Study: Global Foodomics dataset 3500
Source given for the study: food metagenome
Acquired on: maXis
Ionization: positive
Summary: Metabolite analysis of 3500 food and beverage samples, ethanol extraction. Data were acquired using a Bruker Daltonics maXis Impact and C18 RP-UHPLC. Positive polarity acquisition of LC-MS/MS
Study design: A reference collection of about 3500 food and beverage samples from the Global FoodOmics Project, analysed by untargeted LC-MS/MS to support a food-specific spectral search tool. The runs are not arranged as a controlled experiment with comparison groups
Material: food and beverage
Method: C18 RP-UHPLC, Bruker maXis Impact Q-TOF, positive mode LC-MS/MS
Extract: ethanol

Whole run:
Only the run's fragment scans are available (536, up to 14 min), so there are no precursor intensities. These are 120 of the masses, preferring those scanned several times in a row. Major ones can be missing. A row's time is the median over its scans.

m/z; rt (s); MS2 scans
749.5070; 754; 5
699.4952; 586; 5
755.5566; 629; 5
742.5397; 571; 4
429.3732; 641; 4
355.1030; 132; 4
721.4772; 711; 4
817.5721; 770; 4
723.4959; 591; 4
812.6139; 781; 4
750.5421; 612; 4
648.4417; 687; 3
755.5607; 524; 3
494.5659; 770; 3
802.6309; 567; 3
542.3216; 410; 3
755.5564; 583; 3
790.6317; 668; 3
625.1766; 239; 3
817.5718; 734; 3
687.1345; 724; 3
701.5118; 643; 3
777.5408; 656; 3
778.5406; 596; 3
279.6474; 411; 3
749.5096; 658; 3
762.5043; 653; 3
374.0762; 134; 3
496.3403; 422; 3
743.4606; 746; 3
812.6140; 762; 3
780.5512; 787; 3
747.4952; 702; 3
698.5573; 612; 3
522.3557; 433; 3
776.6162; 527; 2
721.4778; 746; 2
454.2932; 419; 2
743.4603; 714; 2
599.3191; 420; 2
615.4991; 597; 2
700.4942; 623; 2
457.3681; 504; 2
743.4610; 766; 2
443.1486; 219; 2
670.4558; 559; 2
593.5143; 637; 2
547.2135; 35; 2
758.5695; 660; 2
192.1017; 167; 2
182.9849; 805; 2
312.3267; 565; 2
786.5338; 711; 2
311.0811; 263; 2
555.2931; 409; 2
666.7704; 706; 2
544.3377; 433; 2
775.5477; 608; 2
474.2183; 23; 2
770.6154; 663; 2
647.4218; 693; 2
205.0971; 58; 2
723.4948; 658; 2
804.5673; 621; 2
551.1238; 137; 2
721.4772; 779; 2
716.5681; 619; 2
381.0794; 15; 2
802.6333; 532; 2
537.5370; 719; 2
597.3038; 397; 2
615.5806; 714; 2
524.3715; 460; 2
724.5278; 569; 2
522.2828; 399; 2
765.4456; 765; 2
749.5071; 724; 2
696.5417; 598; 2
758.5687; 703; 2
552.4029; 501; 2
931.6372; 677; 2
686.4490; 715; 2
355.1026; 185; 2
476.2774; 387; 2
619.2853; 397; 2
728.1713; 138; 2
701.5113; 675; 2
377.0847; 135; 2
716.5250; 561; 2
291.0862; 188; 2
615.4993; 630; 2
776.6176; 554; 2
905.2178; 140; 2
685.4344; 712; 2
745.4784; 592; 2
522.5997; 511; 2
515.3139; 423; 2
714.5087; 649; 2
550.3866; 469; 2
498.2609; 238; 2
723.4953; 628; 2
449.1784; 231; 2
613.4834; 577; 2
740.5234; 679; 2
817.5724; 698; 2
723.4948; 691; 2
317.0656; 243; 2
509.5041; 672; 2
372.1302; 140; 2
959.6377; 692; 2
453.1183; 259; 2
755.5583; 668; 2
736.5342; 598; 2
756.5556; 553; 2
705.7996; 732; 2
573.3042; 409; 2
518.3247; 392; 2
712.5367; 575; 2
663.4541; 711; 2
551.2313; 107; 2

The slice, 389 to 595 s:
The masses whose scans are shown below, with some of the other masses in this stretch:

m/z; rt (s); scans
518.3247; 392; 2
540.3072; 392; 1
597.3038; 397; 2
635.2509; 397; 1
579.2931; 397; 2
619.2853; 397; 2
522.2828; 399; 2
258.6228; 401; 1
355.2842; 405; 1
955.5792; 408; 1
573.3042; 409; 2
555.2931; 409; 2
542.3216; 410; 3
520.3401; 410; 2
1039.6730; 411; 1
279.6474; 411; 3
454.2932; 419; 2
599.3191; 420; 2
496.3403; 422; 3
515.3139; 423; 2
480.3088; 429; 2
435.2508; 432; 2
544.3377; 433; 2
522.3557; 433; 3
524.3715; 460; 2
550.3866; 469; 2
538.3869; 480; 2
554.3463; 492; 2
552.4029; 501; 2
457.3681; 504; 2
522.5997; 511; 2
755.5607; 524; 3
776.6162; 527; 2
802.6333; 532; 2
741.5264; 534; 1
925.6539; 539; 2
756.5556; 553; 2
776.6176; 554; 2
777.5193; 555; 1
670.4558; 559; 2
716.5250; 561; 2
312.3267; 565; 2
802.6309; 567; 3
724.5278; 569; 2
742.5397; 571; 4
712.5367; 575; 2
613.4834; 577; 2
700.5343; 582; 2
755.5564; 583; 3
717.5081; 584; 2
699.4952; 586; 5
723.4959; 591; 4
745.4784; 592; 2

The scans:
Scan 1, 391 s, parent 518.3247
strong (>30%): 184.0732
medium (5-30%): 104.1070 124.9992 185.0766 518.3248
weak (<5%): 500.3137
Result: LPC 18:3, C26H48NO7P, [M+H]+; lysophosphatidylcholine by its class-specific fragments. Double-bond position and branching are not determined.
Assigned peaks:
m/z 104.1070 C5H14NO+
m/z 124.9992 C2H6O4P+
m/z 184.0732 C5H15NO4P+
m/z 500.3137 C26H47NO6P+ (H2O lost)
m/z 518.3248 C26H49NO7P+ (precursor)

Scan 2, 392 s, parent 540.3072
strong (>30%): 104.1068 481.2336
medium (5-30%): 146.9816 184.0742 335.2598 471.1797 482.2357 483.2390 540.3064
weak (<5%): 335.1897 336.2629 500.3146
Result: Appears at about the same time as scan 1, and together they fit one molecule, C26H48NO7P, as [M+H]+ there and [M+Na]+ here. So this ion is probably C26H48NNaO7P+.
Assigned peaks:
m/z 104.1068 C5H14NO+
m/z 146.9816 C2H5NaO4P+
m/z 335.2598 C24H33N+•
m/z 481.2336 C23H39NaO7P+ (C3H9N lost)
m/z 500.3146 C26H47NO6P+ (HNaO lost)
m/z 540.3064 C26H48NNaO7P+ (precursor)

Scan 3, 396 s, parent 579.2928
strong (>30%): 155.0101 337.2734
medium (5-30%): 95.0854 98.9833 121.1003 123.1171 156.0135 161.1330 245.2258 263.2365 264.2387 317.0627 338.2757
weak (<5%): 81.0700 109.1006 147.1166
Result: Best ion formula, uncertain: C27H48O11P+. (p = 0.80).
Assigned peaks:
m/z 81.0700 C6H9+
m/z 95.0854 C7H11+
m/z 98.9833 H4O4P+
m/z 109.1006 C8H13+
m/z 121.1003 C9H13+
m/z 123.1171 C9H15+
m/z 147.1166 C11H15+
m/z 155.0101 C3H8O5P+
m/z 161.1330 C12H17+
m/z 245.2258 C18H29+
m/z 263.2365 C18H31O+
m/z 317.0627 C9H18O10P+
m/z 337.2734 C21H37O3+

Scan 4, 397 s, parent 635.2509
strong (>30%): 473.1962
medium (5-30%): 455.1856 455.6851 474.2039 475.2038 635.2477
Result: Losses from the precursor: C6H10O5 to 473.1962, C6H12O6 to 455.1856.

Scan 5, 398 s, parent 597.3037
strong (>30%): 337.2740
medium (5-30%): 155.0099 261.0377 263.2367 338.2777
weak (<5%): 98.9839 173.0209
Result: A weak lead: LPI 18:2, C27H49O12P, [M+H]+. (p = 0.67).
Assigned peaks:
m/z 98.9839 H4O4P+
m/z 155.0099 C3H8O5P+
m/z 173.0209 C3H10O6P+
m/z 261.0377 C6H14O9P+
m/z 263.2367 C18H31O+
m/z 337.2740 C21H37O3+

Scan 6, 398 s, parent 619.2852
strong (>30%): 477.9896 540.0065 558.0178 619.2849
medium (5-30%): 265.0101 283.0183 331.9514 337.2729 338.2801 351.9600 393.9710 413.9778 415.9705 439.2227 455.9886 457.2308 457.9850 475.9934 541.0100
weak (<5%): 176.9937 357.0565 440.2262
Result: Elutes with scan 5, and together they fit one molecule, C27H49O12P, as [M+H]+ there and [M+Na]+ here. That would make the ion C27H49NaO12P+.

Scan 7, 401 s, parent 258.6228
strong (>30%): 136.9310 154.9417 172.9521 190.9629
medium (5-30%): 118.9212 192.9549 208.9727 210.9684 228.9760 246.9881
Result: Likely inorganic or metal-containing ion. (p = 0.80)

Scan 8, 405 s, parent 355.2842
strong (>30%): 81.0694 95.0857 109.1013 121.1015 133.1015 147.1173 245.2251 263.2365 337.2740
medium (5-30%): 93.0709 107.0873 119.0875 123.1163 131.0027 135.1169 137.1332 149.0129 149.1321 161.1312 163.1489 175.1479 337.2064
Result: Likely formula C21H38O4 ([M+H]+, ion C21H39O4+). (p = 0.93).
Assigned peaks:
m/z 81.0694 C6H9+
m/z 95.0857 C7H11+
m/z 109.1013 C8H13+
m/z 121.1015 C9H13+
m/z 123.1163 C9H15+
m/z 133.1015 C10H13+
m/z 135.1169 C10H15+
m/z 137.1332 C10H17+
m/z 147.1173 C11H15+
m/z 149.1321 C11H17+
m/z 175.1479 C13H19+
m/z 245.2251 C18H29+
m/z 263.2365 C18H31O+ (C3H8O3 lost)
m/z 337.2740 C21H37O3+ (H2O lost)

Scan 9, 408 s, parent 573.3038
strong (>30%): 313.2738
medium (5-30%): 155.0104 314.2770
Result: Probably LPI 16:0, C25H49O12P, as [M+H]+. (p = 0.90).
Assigned peaks:
m/z 155.0104 C3H8O5P+
m/z 313.2738 C19H37O3+

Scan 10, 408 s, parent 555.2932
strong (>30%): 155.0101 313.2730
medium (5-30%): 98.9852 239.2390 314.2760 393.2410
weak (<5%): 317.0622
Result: Probably LPI 16:0, C25H49O12P, as [M+H-H2O]+. (p = 0.82).
Assigned peaks:
m/z 155.0101 C3H8O5P+
m/z 313.2730 C19H37O3+
m/z 317.0622 C9H18O10P+
m/z 393.2410 C19H38O6P+ (C6H10O5 lost)

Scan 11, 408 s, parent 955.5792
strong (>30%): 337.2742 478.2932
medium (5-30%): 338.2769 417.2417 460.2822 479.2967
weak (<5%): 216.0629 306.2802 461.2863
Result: Best ion formula, uncertain: C46H89N2O14P2+. (p = 0.82).
Assigned peaks:
m/z 216.0629 C5H15NO6P+
m/z 337.2742 C21H37O3+

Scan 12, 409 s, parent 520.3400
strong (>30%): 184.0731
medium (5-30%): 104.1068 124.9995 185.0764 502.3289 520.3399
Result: LPC 18:2, C26H50NO7P, [M+H]+; lysophosphatidylcholine by its class-specific fragments. The chain is known only by its carbons and double bonds.
Assigned peaks:
m/z 104.1068 C5H14NO+
m/z 124.9995 C2H6O4P+
m/z 184.0731 C5H15NO4P+
m/z 502.3289 C26H49NO6P+ (H2O lost)
m/z 520.3399 C26H51NO7P+ (precursor)

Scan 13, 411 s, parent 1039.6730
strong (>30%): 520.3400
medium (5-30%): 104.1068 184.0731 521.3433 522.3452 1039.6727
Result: Comes out with scan 12, and the two masses fit one molecule, C26H50NO7P, as [M+H]+ there and [2M+H]+ here. So this ion is probably C52H101N2O14P2+.

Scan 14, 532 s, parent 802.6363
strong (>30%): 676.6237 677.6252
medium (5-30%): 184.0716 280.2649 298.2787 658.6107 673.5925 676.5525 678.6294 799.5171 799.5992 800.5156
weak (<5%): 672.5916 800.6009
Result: A weak lead: PC 37:1, C45H88NO8P, [M+H]+. (p = 0.56).
Assigned peaks:
m/z 658.6107 C43H80NO3+
m/z 672.5916 C43H78NO4+
m/z 676.6237 C43H82NO4+ (C2H7O4P lost)

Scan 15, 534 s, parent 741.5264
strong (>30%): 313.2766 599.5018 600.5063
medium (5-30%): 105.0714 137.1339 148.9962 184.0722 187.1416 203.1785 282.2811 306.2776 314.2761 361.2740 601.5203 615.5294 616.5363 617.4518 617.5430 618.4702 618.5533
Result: Best ion formula, uncertain: C41H75NO8P+. The selected precursor is its M+1 isotope peak. (p = 0.76)

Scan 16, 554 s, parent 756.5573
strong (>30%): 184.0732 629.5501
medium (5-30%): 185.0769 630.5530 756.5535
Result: PC 34:3, C42H78NO8P, [M+H]+; phosphatidylcholine by its class-specific fragments. Sum composition; the individual chains are not resolved.
Assigned peaks:
m/z 184.0732 C5H15NO4P+
m/z 629.5501 C41H73O4+ (CH6NO4P lost)
m/z 756.5535 C42H79NO8P+ (precursor)

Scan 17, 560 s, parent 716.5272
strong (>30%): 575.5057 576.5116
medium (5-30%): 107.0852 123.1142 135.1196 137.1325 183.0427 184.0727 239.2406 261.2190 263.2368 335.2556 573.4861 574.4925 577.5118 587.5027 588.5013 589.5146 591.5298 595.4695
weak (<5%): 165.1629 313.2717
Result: Losses from the precursor: C2H8NO4P to 575.5057. Low-mass fragments fit 137.1325 C10H17+, 107.0852 C8H11+.

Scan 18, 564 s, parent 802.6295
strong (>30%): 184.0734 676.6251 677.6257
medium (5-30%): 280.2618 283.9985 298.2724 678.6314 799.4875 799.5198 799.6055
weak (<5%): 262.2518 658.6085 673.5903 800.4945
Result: A weak lead: PC 37:1, C45H88NO8P, [M+H]+. (p = 0.55).
Assigned peaks:
m/z 184.0734 C5H15NO4P+
m/z 262.2518 C18H32N+
m/z 673.5903 C40H82O5P+ (C5H7NO3 lost)
m/z 676.6251 C43H82NO4+ (C2H7O4P lost)

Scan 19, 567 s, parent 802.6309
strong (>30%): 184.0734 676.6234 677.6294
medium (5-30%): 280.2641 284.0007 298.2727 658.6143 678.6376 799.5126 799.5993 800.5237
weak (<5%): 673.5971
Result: A weak lead: PC 37:1, C45H88NO8P, [M+H]+. (p = 0.55).
Assigned peaks:
m/z 184.0734 C5H15NO4P+
m/z 280.2641 C18H34NO+
m/z 298.2727 C18H36NO2+
m/z 658.6143 C43H80NO3+
m/z 676.6234 C43H82NO4+ (C2H7O4P lost)
m/z 678.6376 C43H84NO4+ (C2H5O4P lost)

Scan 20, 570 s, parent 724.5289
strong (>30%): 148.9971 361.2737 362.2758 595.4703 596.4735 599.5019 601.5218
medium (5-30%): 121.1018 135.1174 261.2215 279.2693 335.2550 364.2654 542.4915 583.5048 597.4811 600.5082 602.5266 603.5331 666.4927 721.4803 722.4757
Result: Best ion formula, uncertain: C41H75NO7P+. (p = 0.59).
Assigned peaks:
m/z 121.1018 C9H13+
m/z 135.1174 C10H15+
m/z 261.2215 C18H29O+
m/z 361.2737 C23H37O3+
m/z 542.4915 C36H64NO2+ (C5H11O5P lost)
m/z 599.5019 C39H67O4+ (C2H8NO3P lost)
m/z 603.5331 C39H71O4+ (C2H4NO3P lost)

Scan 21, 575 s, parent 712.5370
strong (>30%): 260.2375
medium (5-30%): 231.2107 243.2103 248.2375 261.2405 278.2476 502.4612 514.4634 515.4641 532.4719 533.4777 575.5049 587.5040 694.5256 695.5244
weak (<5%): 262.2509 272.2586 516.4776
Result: A weak lead: HexCer 34:3;O3, C40H73NO9, [M+H]+. (p = 0.59).
Assigned peaks:
m/z 231.2107 C17H27+
m/z 243.2103 C18H27+
m/z 248.2375 C17H30N+
m/z 260.2375 C18H30N+
m/z 272.2586 C16H34NO2+
m/z 278.2476 C18H32NO+
m/z 502.4612 C33H60NO2+
m/z 514.4634 C34H60NO2+ (C6H14O7 lost)
m/z 516.4776 C34H62NO2+ (C6H12O7 lost)
m/z 532.4719 C34H62NO3+ (C6H12O6 lost)
m/z 575.5049 C37H67O4+ (C3H7NO5 lost)
m/z 587.5040 C38H67O4+ (C2H7NO5 lost)
m/z 694.5256 C40H72NO8+ (H2O lost)

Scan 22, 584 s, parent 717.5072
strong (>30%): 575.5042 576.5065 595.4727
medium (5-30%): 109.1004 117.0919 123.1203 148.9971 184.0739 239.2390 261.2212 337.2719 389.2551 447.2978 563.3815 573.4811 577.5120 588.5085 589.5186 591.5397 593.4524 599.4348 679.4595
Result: Best ion formula, uncertain: C39H74O9P+. (p = 0.77).
Assigned peaks:
m/z 109.1004 C8H13+
m/z 261.2212 C18H29O+
m/z 337.2719 C21H37O3+
m/z 575.5042 C37H67O4+ (C2H7O5P lost)
m/z 588.5085 C38H68O4+•
m/z 589.5186 C38H69O4+ (CH5O5P lost)
m/z 593.4524 C32H66O7P+ (C7H8O2 lost)
Chance of each structure for C39H73O9P [M+H]+:
Phosphatidyl ethanol, CCCCCCC=CCCCCCCCC(=O)OC(COC(=O)CCCCCCCC=CCCCCCCCC)COP(=O)(O)OCCO (0.18)
CCCCCC=CCC=CCCCCCCCC(=O)OC(COC(=O)CCCCCCCCCCCCCCC)COP(=O)(O)OCCO (in silico) (0.06)
not listed (0.76)

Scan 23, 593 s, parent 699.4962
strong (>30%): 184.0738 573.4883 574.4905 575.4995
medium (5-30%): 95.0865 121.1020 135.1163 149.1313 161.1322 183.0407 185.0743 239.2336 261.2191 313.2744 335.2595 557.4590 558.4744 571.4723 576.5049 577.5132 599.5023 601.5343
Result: Low-mass fragments fit 161.1322 C12H17+, 135.1163 C10H15+.

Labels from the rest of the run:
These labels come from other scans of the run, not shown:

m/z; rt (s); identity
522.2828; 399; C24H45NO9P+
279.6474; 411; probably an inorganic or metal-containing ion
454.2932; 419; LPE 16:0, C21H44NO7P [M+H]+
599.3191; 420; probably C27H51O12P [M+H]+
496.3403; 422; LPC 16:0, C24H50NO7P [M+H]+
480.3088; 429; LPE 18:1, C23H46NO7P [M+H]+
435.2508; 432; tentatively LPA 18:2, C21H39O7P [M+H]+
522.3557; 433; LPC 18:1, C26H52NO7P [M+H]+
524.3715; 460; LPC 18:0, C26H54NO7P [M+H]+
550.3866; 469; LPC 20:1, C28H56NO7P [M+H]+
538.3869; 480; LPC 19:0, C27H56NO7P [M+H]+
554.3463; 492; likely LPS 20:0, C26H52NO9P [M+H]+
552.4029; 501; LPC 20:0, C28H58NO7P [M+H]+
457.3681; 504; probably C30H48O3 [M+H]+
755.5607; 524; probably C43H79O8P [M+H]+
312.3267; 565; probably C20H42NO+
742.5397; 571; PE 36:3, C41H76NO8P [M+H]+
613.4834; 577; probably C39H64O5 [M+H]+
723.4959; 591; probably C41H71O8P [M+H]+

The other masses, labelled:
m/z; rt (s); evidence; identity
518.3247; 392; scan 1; LPC 18:3, C26H48NO7P [M+H]+
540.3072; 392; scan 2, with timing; probably [M+Na]+ of the molecule that gives 518.3247 (LPC 18:3)
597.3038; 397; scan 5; tentatively LPI 18:2, C27H49O12P [M+H]+
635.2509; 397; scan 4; not assigned
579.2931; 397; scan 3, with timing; probably [M+H-H2O]+ of the molecule that gives 597.3038 (tentatively LPI 18:2)
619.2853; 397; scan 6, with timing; probably [M+Na]+ of the molecule that gives 597.3038 (tentatively LPI 18:2)
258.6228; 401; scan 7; probably an inorganic or metal-containing ion
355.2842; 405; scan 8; probably C21H38O4 [M+H]+
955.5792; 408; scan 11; tentatively C46H89N2O14P2+
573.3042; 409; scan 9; likely LPI 16:0, C25H49O12P [M+H]+
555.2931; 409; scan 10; likely LPI 16:0, C25H49O12P [M+H-H2O]+
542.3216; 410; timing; probably [M+Na]+ of the molecule that gives 520.3401 (LPC 18:2)
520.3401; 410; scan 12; LPC 18:2, C26H50NO7P [M+H]+
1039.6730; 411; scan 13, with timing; probably [2M+H]+ of the molecule that gives 520.3401 (LPC 18:2)
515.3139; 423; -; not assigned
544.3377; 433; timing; probably [M+Na]+ of the molecule that gives 522.3557 (LPC 18:1)
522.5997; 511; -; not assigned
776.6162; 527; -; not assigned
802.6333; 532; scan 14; tentatively PC 37:1, C45H88NO8P [M+H]+
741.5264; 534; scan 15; perhaps an isotope peak of C41H75NO8P+
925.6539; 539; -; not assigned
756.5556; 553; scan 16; PC 34:3, C42H78NO8P [M+H]+
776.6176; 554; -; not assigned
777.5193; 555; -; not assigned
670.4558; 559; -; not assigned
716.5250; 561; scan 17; not assigned
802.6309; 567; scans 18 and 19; tentatively PC 37:1, C45H88NO8P [M+H]+
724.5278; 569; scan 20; tentatively C41H75NO7P+
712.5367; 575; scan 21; tentatively HexCer 34:3;O3, C40H73NO9 [M+H]+
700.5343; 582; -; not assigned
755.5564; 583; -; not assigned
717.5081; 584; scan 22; tentatively C39H74O9P+
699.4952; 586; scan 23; not assigned
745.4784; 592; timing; probably [M+Na]+ of the molecule that gives 723.4959 (C41H71O8P)

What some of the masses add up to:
- At 392 s, 2 masses probably come from one molecule, LPC 18:3 (C26H48NO7P): 518.3247 [M+H]+ and 540.3072 [M+Na]+.
- At 397 s, 3 masses probably come from one molecule, tentatively LPI 18:2 (C27H49O12P): 597.3038 [M+H]+, 619.2853 [M+Na]+ and 579.2931 [M+H-H2O]+.
- At 410 s, 3 masses probably come from one molecule, LPC 18:2 (C26H50NO7P): 520.3401 [M+H]+, 542.3216 [M+Na]+ and 1039.6730 [2M+H]+.
- At 433 s, 2 masses probably come from one molecule, LPC 18:1 (C26H52NO7P): 522.3557 [M+H]+ and 544.3377 [M+Na]+.
- At 591 s, 2 masses probably come from one molecule, C41H71O8P: 723.4959 [M+H]+ and 745.4784 [M+Na]+.